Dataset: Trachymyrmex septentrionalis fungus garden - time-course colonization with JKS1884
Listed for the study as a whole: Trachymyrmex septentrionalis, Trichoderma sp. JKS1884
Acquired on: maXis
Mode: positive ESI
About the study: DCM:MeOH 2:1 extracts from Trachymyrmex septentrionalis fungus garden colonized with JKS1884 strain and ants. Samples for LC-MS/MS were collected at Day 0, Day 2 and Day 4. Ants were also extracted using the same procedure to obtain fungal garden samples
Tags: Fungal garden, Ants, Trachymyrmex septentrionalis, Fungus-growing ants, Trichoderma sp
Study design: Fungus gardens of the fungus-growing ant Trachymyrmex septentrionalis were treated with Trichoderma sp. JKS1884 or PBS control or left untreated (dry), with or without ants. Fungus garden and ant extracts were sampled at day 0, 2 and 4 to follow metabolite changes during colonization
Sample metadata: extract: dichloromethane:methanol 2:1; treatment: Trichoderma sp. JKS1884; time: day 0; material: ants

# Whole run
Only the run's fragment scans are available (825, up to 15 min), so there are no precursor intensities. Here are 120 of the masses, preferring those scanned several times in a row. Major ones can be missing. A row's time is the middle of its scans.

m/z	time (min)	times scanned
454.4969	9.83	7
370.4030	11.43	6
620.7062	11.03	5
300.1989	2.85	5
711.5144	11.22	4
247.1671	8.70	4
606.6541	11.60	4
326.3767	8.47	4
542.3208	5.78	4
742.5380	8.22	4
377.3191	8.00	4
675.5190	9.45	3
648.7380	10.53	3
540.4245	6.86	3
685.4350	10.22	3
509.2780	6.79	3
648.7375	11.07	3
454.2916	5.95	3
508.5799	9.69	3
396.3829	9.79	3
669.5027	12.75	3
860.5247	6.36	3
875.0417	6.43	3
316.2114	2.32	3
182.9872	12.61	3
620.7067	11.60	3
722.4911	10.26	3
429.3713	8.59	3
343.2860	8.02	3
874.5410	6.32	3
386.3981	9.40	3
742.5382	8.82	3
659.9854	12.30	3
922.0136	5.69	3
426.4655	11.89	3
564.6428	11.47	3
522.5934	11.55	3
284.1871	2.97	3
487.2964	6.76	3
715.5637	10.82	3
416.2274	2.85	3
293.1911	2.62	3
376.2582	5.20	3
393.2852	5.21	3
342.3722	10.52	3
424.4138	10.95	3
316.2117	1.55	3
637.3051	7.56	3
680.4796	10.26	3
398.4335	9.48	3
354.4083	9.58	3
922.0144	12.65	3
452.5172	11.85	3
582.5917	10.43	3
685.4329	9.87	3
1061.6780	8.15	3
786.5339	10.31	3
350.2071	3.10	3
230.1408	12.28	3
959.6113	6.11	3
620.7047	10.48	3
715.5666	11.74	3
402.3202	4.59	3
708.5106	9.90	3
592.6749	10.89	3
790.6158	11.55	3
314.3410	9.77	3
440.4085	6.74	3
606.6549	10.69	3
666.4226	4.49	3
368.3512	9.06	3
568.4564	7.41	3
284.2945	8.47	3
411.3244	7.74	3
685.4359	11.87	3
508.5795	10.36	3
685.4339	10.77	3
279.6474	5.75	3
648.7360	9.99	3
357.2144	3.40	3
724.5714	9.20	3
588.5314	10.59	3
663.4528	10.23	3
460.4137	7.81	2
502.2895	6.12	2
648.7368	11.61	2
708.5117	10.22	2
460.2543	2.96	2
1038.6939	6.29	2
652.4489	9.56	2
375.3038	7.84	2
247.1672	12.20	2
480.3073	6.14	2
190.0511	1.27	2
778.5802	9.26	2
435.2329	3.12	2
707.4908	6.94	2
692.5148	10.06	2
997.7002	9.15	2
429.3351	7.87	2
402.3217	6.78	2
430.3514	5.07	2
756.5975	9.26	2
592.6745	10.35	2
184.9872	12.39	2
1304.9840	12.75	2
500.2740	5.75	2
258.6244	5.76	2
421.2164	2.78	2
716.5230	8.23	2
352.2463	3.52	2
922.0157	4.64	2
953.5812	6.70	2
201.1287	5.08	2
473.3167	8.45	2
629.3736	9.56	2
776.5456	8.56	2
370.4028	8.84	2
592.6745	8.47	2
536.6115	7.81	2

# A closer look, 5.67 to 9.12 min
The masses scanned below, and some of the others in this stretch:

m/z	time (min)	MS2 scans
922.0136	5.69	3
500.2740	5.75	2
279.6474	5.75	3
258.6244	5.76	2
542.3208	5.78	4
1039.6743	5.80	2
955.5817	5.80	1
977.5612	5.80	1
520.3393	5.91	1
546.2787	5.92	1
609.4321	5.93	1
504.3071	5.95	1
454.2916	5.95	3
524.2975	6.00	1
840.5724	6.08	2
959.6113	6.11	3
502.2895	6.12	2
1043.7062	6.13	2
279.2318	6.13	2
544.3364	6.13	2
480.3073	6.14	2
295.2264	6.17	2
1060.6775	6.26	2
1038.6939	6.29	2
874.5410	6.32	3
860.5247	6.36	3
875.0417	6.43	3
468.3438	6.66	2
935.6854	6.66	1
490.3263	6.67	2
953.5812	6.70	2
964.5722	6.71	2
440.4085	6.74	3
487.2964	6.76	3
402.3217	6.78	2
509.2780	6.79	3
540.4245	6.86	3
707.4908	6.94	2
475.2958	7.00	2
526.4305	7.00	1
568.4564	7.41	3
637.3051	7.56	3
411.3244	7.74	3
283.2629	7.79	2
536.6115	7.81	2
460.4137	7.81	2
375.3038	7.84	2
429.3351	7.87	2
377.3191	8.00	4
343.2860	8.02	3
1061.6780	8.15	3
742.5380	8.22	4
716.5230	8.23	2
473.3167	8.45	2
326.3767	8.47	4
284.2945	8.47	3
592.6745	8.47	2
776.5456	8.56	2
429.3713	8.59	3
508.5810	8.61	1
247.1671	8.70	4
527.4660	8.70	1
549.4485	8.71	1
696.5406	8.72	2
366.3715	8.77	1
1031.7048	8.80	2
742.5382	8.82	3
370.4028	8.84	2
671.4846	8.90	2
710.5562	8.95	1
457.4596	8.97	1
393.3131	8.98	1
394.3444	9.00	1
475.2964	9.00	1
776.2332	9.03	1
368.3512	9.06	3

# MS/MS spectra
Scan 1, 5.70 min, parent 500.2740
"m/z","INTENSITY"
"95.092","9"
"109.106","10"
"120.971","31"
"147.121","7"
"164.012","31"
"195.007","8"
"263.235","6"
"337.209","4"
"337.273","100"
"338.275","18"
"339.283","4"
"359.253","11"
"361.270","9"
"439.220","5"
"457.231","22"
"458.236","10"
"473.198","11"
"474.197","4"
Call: Probably LPE 18:2, C23H44NO7P, as [M+Na]+. (p = 0.89).
Fragment ions:
263.235 = C16H32NaO+

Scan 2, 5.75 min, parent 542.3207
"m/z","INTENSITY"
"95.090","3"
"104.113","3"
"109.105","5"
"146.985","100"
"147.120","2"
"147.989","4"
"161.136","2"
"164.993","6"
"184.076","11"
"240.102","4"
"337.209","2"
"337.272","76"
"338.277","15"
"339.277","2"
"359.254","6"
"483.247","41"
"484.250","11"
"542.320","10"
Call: Ion C26H50NNaO7P+, likely [M+Na]+ of C26H50NO7P; structure open. (p = 0.99). Class: Glycerophospholipids.
Fragment ions:
542.320 = precursor
483.247 = C23H41NaO7P+ (loss of C3H9N)
337.272 = C19H38NaO3+
184.076 = C12H10NO+
164.993 = C2H7NaO5P+
146.985 = C4H4O4P+

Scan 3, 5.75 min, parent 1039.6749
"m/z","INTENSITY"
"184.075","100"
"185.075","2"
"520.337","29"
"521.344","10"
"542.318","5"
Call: Elutes with scan 2, and the two masses fit one molecule, C26H50NO7P, as [M+Na]+ there and [2M+H]+ here. That would make the ion C52H101N2O14P2+.
Fragment ions:
184.075 = C5H15NO4P+

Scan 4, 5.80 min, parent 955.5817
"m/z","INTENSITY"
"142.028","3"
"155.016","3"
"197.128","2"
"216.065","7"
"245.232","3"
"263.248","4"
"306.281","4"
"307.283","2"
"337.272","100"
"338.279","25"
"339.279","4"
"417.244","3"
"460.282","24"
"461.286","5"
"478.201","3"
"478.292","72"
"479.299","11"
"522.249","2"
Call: Elutes with scan 1, and the two masses fit one molecule, C23H44NO7P, as [M+Na]+ there and [2M+H]+ here. That would make the ion C46H89N2O14P2+.
Fragment ions:
337.272 = C16H37N2O5+
263.248 = C17H31N2+
216.065 = C5H15NO6P+

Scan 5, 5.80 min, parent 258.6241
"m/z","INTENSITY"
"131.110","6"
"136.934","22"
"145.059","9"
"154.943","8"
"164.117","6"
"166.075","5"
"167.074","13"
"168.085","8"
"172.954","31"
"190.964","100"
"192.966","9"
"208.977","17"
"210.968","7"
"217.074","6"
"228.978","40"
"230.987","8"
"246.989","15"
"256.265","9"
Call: Likely inorganic or metal-containing ion. (p = 0.80)

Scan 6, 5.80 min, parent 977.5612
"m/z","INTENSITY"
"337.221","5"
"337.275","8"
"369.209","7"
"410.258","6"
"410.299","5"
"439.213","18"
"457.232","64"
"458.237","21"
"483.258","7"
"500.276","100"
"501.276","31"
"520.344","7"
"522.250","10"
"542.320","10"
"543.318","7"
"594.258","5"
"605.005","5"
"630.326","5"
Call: Comes out with scan 1, and the two masses fit one molecule, C23H44NO7P, as [M+Na]+ there and [2M+Na]+ here. Tentatively the lipid LPE 18:2 (C23H44NO7P, [2M+Na]+). Another ion of the same compound would help confirm this. (p = 0.58)

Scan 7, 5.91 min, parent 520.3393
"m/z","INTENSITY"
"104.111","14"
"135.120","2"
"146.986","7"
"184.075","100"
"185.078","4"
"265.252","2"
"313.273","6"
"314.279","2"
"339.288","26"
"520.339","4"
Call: Tentatively the lipid LPC 18:2 (C26H50NO7P, [M+H]+). This scan alone may not settle the call. (p = 0.50).
Fragment ions:
520.339 = precursor
313.273 = C19H37O3+
184.075 = C5H15NO4P+

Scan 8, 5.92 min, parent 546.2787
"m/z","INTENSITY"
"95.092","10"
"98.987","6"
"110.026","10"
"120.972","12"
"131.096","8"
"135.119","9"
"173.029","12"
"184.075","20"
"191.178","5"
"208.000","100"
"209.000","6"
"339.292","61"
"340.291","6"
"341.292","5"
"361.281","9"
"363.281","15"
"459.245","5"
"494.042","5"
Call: Probably LPS 18:1, C24H46NO9P, as [M+Na]+. (p = 0.75).
Fragment ions:
339.292 = C21H39O3+
135.119 = C10H15+

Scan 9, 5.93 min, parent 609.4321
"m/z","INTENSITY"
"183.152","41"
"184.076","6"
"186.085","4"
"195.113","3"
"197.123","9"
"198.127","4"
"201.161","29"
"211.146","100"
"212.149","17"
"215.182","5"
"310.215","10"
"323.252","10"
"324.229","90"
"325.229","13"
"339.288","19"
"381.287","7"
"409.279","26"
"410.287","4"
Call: Ion C31H57N6O6+, likely [M+H]+ of C31H56N6O6; structure open. (p = 0.80).
Fragment ions:
409.279 = C16H37N6O6+
339.288 = C17H35N6O+
325.229 = C21H29N2O+
324.229 = C17H30N3O3+
323.252 = C22H31N2+
310.215 = C16H28N3O3+
215.182 = C16H23+
211.146 = C11H19N2O2+
201.161 = C10H21N2O2+
184.076 = C12H10NO+
Possible structures for C31H56N6O6 [M+H]+ (probability):
CCC(C)C(NC(=O)C1CCCN1)C(=O)NC(CC(C)C)C(=O)NC(C)(C)C(=O)N1CCCC1C(=O)NC(CO)C(C)C (0.12)
something else (0.88)

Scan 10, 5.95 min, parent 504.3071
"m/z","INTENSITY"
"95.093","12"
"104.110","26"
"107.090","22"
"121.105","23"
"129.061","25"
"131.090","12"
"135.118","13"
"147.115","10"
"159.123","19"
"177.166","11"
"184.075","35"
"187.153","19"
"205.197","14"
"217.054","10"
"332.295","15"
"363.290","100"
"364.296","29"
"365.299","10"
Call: The ion is C25H47NO7P+. (p = 0.92). Class: Glycerophospholipids.
Fragment ions:
363.290 = C23H39O3+
332.295 = C22H38NO+
205.197 = C15H25+
184.075 = C5H15NO4P+
177.166 = C13H21+
135.118 = C10H15+

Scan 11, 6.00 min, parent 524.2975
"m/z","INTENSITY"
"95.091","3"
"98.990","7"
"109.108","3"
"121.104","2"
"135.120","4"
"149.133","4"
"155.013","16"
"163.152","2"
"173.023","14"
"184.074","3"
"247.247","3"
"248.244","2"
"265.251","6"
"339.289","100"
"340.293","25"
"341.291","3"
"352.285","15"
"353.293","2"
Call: Tentatively the lipid LPS 18:1 (C24H46NO9P, [M+H]+). (p = 0.66).
Fragment ions:
352.285 = C21H38NO3+
339.289 = C21H39O3+

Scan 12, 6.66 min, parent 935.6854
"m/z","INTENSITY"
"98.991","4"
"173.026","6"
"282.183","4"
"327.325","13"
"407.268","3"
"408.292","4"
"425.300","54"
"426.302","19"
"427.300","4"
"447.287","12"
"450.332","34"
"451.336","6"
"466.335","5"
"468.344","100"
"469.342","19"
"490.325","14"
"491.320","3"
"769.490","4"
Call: The ion is C46H101N2O12P2+. (p = 0.98). Class: Glycerophospholipids.
Fragment ions:
466.335 = C30H44NO3+
282.183 = C12H29NO4P+

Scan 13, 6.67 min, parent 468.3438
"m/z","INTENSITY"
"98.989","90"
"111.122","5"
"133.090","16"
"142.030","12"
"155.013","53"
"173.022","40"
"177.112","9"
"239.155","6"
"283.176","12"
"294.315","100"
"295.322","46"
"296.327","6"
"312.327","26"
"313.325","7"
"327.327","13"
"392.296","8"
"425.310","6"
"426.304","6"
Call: Probably LPE O-18:0, C23H50NO6P, as [M+H]+.

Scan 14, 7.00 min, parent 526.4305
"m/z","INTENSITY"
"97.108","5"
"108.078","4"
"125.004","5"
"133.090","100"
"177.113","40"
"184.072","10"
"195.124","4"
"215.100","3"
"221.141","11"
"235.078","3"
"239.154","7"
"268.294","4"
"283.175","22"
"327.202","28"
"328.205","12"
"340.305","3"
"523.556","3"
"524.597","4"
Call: The ion is C27H60NO8+. (p = 0.98). Class: Organooxygen compounds.
Fragment ions:
327.202 = C14H31O8+
283.175 = C12H27O7+

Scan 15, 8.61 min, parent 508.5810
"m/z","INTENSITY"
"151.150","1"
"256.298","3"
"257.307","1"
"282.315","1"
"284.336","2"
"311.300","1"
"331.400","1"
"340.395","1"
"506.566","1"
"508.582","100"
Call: Best ion formula, uncertain: C35H74N+.

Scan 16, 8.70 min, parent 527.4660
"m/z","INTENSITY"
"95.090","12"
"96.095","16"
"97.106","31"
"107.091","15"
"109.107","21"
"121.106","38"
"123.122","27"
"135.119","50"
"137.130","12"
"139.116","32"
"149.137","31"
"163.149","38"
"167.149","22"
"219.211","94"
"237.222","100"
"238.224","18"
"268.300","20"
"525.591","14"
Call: The ion is C32H63O5+. This scan alone may not settle the call. Some main peaks are unassigned, so the spectrum may be mixed.

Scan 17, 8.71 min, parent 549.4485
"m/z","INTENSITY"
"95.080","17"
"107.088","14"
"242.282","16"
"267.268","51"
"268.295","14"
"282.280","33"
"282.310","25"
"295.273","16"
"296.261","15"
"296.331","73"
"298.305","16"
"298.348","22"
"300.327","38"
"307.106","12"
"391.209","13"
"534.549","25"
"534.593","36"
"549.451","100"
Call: Best ion formula, uncertain: C32H62NaO5+. Another ion of the same compound would help confirm this. Some main peaks are unassigned, so the spectrum may be mixed.

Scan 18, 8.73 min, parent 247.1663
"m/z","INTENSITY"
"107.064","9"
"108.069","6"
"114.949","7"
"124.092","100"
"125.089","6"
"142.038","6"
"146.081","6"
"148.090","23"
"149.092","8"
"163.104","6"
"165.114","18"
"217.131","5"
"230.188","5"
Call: The ion is C12H19N6+. This scan alone may not settle the call. Some main peaks are unassigned, so the spectrum may be mixed.

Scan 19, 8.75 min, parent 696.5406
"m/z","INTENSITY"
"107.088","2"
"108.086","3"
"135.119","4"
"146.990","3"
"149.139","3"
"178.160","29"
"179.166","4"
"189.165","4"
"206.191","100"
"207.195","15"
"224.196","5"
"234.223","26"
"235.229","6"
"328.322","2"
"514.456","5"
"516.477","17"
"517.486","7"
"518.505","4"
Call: Tentatively the lipid HexCer 34:3;O2 (C40H73NO8, [M+H]+). (p = 0.58).
Fragment ions:
517.486 = C31H65O5+
234.223 = C16H28N+
206.191 = C14H24N+
189.165 = C14H21+
178.160 = C12H20N+

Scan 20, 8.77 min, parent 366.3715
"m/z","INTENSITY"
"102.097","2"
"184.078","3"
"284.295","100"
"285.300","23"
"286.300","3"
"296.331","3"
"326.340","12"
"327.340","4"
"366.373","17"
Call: Likely N-cyclohexyloctadecanamide, CCCCCCCCCCCCCCCCCC(=O)NC1CCCCC1 or a close isomer (C24H47NO, [M+H]+). This scan alone may not settle the call. (p = 0.73).
Fragment ions:
366.373 = precursor
284.295 = C18H38NO+ (loss of C6H10)

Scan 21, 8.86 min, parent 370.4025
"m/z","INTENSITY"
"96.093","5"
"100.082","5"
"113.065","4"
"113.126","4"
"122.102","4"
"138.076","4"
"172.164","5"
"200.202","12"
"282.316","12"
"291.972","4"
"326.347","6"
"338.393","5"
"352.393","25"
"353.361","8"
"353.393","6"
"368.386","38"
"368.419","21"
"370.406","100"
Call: Best ion formula, uncertain: C24H52NO+. This scan alone may not settle the call.

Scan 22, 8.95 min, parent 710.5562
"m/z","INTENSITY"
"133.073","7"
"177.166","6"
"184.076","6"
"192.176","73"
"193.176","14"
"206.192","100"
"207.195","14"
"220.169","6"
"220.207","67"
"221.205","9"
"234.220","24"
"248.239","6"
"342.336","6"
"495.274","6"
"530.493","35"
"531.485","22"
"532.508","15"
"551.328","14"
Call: Tentatively the lipid HexCer 35:3;O2 (C41H75NO8, [M+H]+). (p = 0.64).
Fragment ions:
532.508 = C35H66NO2+
248.239 = C17H30N+
220.207 = C15H26N+
220.169 = C14H22NO+
206.192 = C14H24N+
192.176 = C13H22N+
184.076 = C12H10NO+
177.166 = C13H21+

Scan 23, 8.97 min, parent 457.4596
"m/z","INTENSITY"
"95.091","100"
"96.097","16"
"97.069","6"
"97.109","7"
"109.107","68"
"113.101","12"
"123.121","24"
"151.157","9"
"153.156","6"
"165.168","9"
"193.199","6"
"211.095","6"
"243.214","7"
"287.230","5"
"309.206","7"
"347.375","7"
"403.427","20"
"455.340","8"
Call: Best ion formula, uncertain: C29H61O3+. Another ion of the same compound would help confirm this. Some main peaks are unassigned, so the spectrum may be mixed.

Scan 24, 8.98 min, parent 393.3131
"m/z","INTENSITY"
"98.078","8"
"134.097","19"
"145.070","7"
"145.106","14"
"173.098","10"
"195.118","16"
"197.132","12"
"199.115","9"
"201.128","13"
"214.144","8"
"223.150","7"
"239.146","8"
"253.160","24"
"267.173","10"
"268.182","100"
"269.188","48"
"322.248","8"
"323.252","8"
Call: Best ion formula, uncertain: C28H41O+. This scan alone may not settle the call. (p = 0.82).
Fragment ions:
268.182 = C19H24O+•
253.160 = C18H21O+
239.146 = C17H19O+
223.150 = C17H19+
201.128 = C14H17O+
197.132 = C15H17+
195.118 = C15H15+
173.098 = C12H13O+
Possible structures (probability):
Ergosterol peroxide, CC(C)C(C)C=CC(C)C1CCC2C1(C)CCC1C23C=CC2(CC(O)CCC12C)OO3 as [M+H-2H2O]+ (0.19)
Ergosta-4,6,8(14),22-tetraen-3-one, CC(C)C(C)C=CC(C)C1CCC2=C3C=CC4=CC(=O)CCC4(C)C3CCC21C as [M+H]+ (0.13)
C=C1C(=CC=C2CCCC3(C)C2CCC3C(C)C=CC=CC=O)CC(C)CC1C as [M+H]+ (0.08)
CC(C)C(C)C=CC(C)C1CCC2C3C=CC4=CC(=O)CCC4(C)C3=CCC12C as [M+H]+ (0.04)
something else (0.56)

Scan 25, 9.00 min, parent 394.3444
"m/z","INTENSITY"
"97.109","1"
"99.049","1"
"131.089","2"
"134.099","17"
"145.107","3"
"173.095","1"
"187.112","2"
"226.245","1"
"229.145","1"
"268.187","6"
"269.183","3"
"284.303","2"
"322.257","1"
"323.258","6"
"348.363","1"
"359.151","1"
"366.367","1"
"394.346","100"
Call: Best ion formula, uncertain: C28H44N+.

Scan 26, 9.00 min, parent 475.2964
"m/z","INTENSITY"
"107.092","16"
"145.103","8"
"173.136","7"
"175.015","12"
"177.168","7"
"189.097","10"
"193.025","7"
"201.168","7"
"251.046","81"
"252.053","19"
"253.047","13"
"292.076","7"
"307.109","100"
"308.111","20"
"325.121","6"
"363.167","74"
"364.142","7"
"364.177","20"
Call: The ion is C28H44O4P+. This scan alone may not settle the call.

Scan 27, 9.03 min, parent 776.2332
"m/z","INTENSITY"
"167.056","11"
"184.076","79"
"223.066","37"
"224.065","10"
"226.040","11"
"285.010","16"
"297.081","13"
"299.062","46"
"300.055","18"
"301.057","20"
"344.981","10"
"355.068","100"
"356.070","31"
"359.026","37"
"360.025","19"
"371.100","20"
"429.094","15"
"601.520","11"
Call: Likely siloxane background ion. (p = 0.95)

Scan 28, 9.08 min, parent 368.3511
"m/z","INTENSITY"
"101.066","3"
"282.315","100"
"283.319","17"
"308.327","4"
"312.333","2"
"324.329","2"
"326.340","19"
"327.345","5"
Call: The ion is C23H46NO2+. This scan alone may not settle the call. (p = 0.92).
Fragment ions:
282.315 = C19H40N+ (loss of C4H6O2)

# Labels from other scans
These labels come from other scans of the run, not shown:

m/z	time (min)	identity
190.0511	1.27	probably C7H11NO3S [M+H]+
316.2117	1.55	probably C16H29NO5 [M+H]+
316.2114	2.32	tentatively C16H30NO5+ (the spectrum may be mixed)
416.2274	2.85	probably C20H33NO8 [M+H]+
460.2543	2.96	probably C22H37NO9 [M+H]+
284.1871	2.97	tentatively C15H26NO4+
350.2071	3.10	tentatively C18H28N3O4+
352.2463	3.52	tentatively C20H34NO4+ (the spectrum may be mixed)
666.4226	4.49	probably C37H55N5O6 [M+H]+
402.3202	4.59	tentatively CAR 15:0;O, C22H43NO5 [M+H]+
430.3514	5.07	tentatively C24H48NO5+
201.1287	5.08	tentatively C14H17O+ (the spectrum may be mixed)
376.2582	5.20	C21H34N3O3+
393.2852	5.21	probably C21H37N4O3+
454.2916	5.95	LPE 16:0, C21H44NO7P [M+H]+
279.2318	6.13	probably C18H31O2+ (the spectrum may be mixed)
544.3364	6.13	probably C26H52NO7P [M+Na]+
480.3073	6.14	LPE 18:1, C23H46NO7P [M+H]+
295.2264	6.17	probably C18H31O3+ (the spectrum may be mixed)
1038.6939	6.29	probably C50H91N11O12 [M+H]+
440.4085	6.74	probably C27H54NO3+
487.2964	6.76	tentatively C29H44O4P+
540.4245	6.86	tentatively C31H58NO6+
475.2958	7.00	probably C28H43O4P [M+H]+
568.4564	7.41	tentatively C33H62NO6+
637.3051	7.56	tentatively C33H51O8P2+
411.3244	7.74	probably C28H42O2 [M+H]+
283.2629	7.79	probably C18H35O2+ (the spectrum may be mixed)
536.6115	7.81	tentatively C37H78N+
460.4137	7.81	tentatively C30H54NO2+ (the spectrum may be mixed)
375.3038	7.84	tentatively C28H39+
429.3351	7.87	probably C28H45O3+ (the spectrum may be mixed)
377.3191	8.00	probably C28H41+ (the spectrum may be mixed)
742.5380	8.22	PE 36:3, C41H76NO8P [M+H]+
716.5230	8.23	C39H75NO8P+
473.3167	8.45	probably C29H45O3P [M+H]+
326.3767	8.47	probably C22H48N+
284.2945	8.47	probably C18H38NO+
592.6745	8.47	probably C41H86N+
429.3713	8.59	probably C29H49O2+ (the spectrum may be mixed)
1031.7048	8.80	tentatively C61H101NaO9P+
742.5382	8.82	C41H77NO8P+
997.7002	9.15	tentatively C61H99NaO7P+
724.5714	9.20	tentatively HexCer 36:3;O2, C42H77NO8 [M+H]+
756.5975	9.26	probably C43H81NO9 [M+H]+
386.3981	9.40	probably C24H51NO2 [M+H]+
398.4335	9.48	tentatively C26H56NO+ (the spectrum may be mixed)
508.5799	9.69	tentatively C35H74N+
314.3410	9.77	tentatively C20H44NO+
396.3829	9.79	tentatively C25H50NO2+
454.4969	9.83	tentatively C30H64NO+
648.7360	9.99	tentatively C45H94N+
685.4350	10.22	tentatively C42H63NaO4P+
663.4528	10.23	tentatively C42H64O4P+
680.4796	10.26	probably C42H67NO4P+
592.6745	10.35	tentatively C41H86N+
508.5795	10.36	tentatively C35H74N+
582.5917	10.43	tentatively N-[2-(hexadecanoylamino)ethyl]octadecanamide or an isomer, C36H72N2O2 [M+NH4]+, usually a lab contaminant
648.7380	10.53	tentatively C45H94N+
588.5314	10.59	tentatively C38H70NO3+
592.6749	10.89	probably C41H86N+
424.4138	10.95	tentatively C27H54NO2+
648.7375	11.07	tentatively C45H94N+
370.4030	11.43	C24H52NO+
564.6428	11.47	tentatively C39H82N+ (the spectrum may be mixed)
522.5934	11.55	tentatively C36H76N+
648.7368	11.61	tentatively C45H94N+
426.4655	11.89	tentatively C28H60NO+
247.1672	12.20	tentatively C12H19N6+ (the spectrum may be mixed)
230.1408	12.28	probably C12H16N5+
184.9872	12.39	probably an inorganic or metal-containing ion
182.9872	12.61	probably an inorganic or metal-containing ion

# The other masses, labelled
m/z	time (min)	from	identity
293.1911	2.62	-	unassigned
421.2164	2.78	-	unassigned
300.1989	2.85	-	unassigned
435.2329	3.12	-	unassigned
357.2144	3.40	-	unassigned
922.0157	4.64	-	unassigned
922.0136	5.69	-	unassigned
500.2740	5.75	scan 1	likely LPE 18:2, C23H44NO7P [M+Na]+
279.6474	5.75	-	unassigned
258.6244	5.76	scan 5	probably an inorganic or metal-containing ion
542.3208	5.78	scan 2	probably C26H50NO7P [M+Na]+
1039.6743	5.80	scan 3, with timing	probably [2M+H]+ of the molecule that gives 542.3208 (C26H50NO7P)
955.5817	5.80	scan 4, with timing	probably [2M+H]+ of the molecule that gives 500.2740 (likely LPE 18:2)
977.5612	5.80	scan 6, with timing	probably [2M+Na]+ of the molecule that gives 500.2740 (likely LPE 18:2)
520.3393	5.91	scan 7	tentatively LPC 18:2, C26H50NO7P [M+H]+
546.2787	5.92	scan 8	likely LPS 18:1, C24H46NO9P [M+Na]+
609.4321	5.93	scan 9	probably C31H56N6O6 [M+H]+
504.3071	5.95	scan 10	C25H47NO7P+
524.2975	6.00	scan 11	tentatively LPS 18:1, C24H46NO9P [M+H]+
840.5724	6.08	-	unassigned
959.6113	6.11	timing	probably [2M+H]+ of the molecule that gives 480.3073 (LPE 18:1)
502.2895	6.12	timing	probably [M+Na]+ of the molecule that gives 480.3073 (LPE 18:1)
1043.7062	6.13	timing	probably [2M+H]+ of the molecule that gives 544.3364 (C26H52NO7P)
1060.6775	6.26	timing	probably [M+Na]+ of the molecule that gives 1038.6939 (C50H91N11O12)
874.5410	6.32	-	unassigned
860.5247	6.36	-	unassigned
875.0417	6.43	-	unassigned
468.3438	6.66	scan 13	likely LPE O-18:0, C23H50NO6P [M+H]+
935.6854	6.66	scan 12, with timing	probably [2M+H]+ of the molecule that gives 468.3438 (likely LPE O-18:0)
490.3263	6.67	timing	probably [M+Na]+ of the molecule that gives 468.3438 (likely LPE O-18:0)
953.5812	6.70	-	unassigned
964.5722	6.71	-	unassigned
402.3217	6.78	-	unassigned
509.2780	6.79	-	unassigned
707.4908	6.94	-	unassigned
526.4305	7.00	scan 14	C27H60NO8+
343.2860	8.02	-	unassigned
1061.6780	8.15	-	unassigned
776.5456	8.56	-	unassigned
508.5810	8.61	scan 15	tentatively C35H74N+
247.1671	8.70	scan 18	probably C12H19N6+ (the spectrum may be mixed)
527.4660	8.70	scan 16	probably C32H63O5+ (the spectrum may be mixed)
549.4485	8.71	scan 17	tentatively C32H62NaO5+ (the spectrum may be mixed)
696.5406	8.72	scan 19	tentatively HexCer 34:3;O2, C40H73NO8 [M+H]+
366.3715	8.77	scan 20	likely N-cyclohexyloctadecanamide or an isomer, C24H47NO [M+H]+, usually a lab contaminant
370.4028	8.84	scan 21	tentatively C24H52NO+
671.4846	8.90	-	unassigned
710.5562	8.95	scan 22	tentatively HexCer 35:3;O2, C41H75NO8 [M+H]+
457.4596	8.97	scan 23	tentatively C29H61O3+ (the spectrum may be mixed)
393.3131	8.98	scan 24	tentatively C28H41O+
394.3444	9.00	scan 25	tentatively C28H44N+
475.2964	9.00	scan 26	probably C28H44O4P+
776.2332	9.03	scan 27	probably a siloxane background ion
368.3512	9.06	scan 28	probably C23H46NO2+
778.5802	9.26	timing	probably [M+Na]+ of the molecule that gives 756.5975 (C43H81NO9)
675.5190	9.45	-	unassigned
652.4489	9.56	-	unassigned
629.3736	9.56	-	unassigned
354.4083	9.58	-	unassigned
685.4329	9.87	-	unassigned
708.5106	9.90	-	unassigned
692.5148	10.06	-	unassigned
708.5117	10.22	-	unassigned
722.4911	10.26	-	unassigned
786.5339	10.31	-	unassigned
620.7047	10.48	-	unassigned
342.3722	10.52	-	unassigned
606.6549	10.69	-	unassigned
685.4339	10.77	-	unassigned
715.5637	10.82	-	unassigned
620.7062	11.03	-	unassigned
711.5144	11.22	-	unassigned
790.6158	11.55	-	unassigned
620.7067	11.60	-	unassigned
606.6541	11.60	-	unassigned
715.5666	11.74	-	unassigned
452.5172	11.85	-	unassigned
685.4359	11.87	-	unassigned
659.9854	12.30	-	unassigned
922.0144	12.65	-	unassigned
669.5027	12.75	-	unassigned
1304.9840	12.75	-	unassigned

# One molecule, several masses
- At 5.75 min, 3 masses probably come from one molecule, likely LPE 18:2 (C23H44NO7P): 500.2740 [M+Na]+, 955.5817 [2M+H]+ and 977.5612 [2M+Na]+.
- At 5.78 min, 2 masses probably come from one molecule, C26H50NO7P: 542.3208 [M+Na]+ and 1039.6743 [2M+H]+.
- At 6.13 min, 2 masses probably come from one molecule, C26H52NO7P: 544.3364 [M+Na]+ and 1043.7062 [2M+H]+.
- At 6.14 min, 3 masses probably come from one molecule, LPE 18:1 (C23H46NO7P): 480.3073 [M+H]+, 502.2895 [M+Na]+ and 959.6113 [2M+H]+.
- At 6.29 min, 2 masses probably come from one molecule, C50H91N11O12: 1038.6939 [M+H]+ and 1060.6775 [M+Na]+.
- At 6.66 min, 3 masses probably come from one molecule, likely LPE O-18:0 (C23H50NO6P): 468.3438 [M+H]+, 490.3263 [M+Na]+ and 935.6854 [2M+H]+.
- At 9.26 min, 2 masses probably come from one molecule, C43H81NO9: 756.5975 [M+H]+ and 778.5802 [M+Na]+.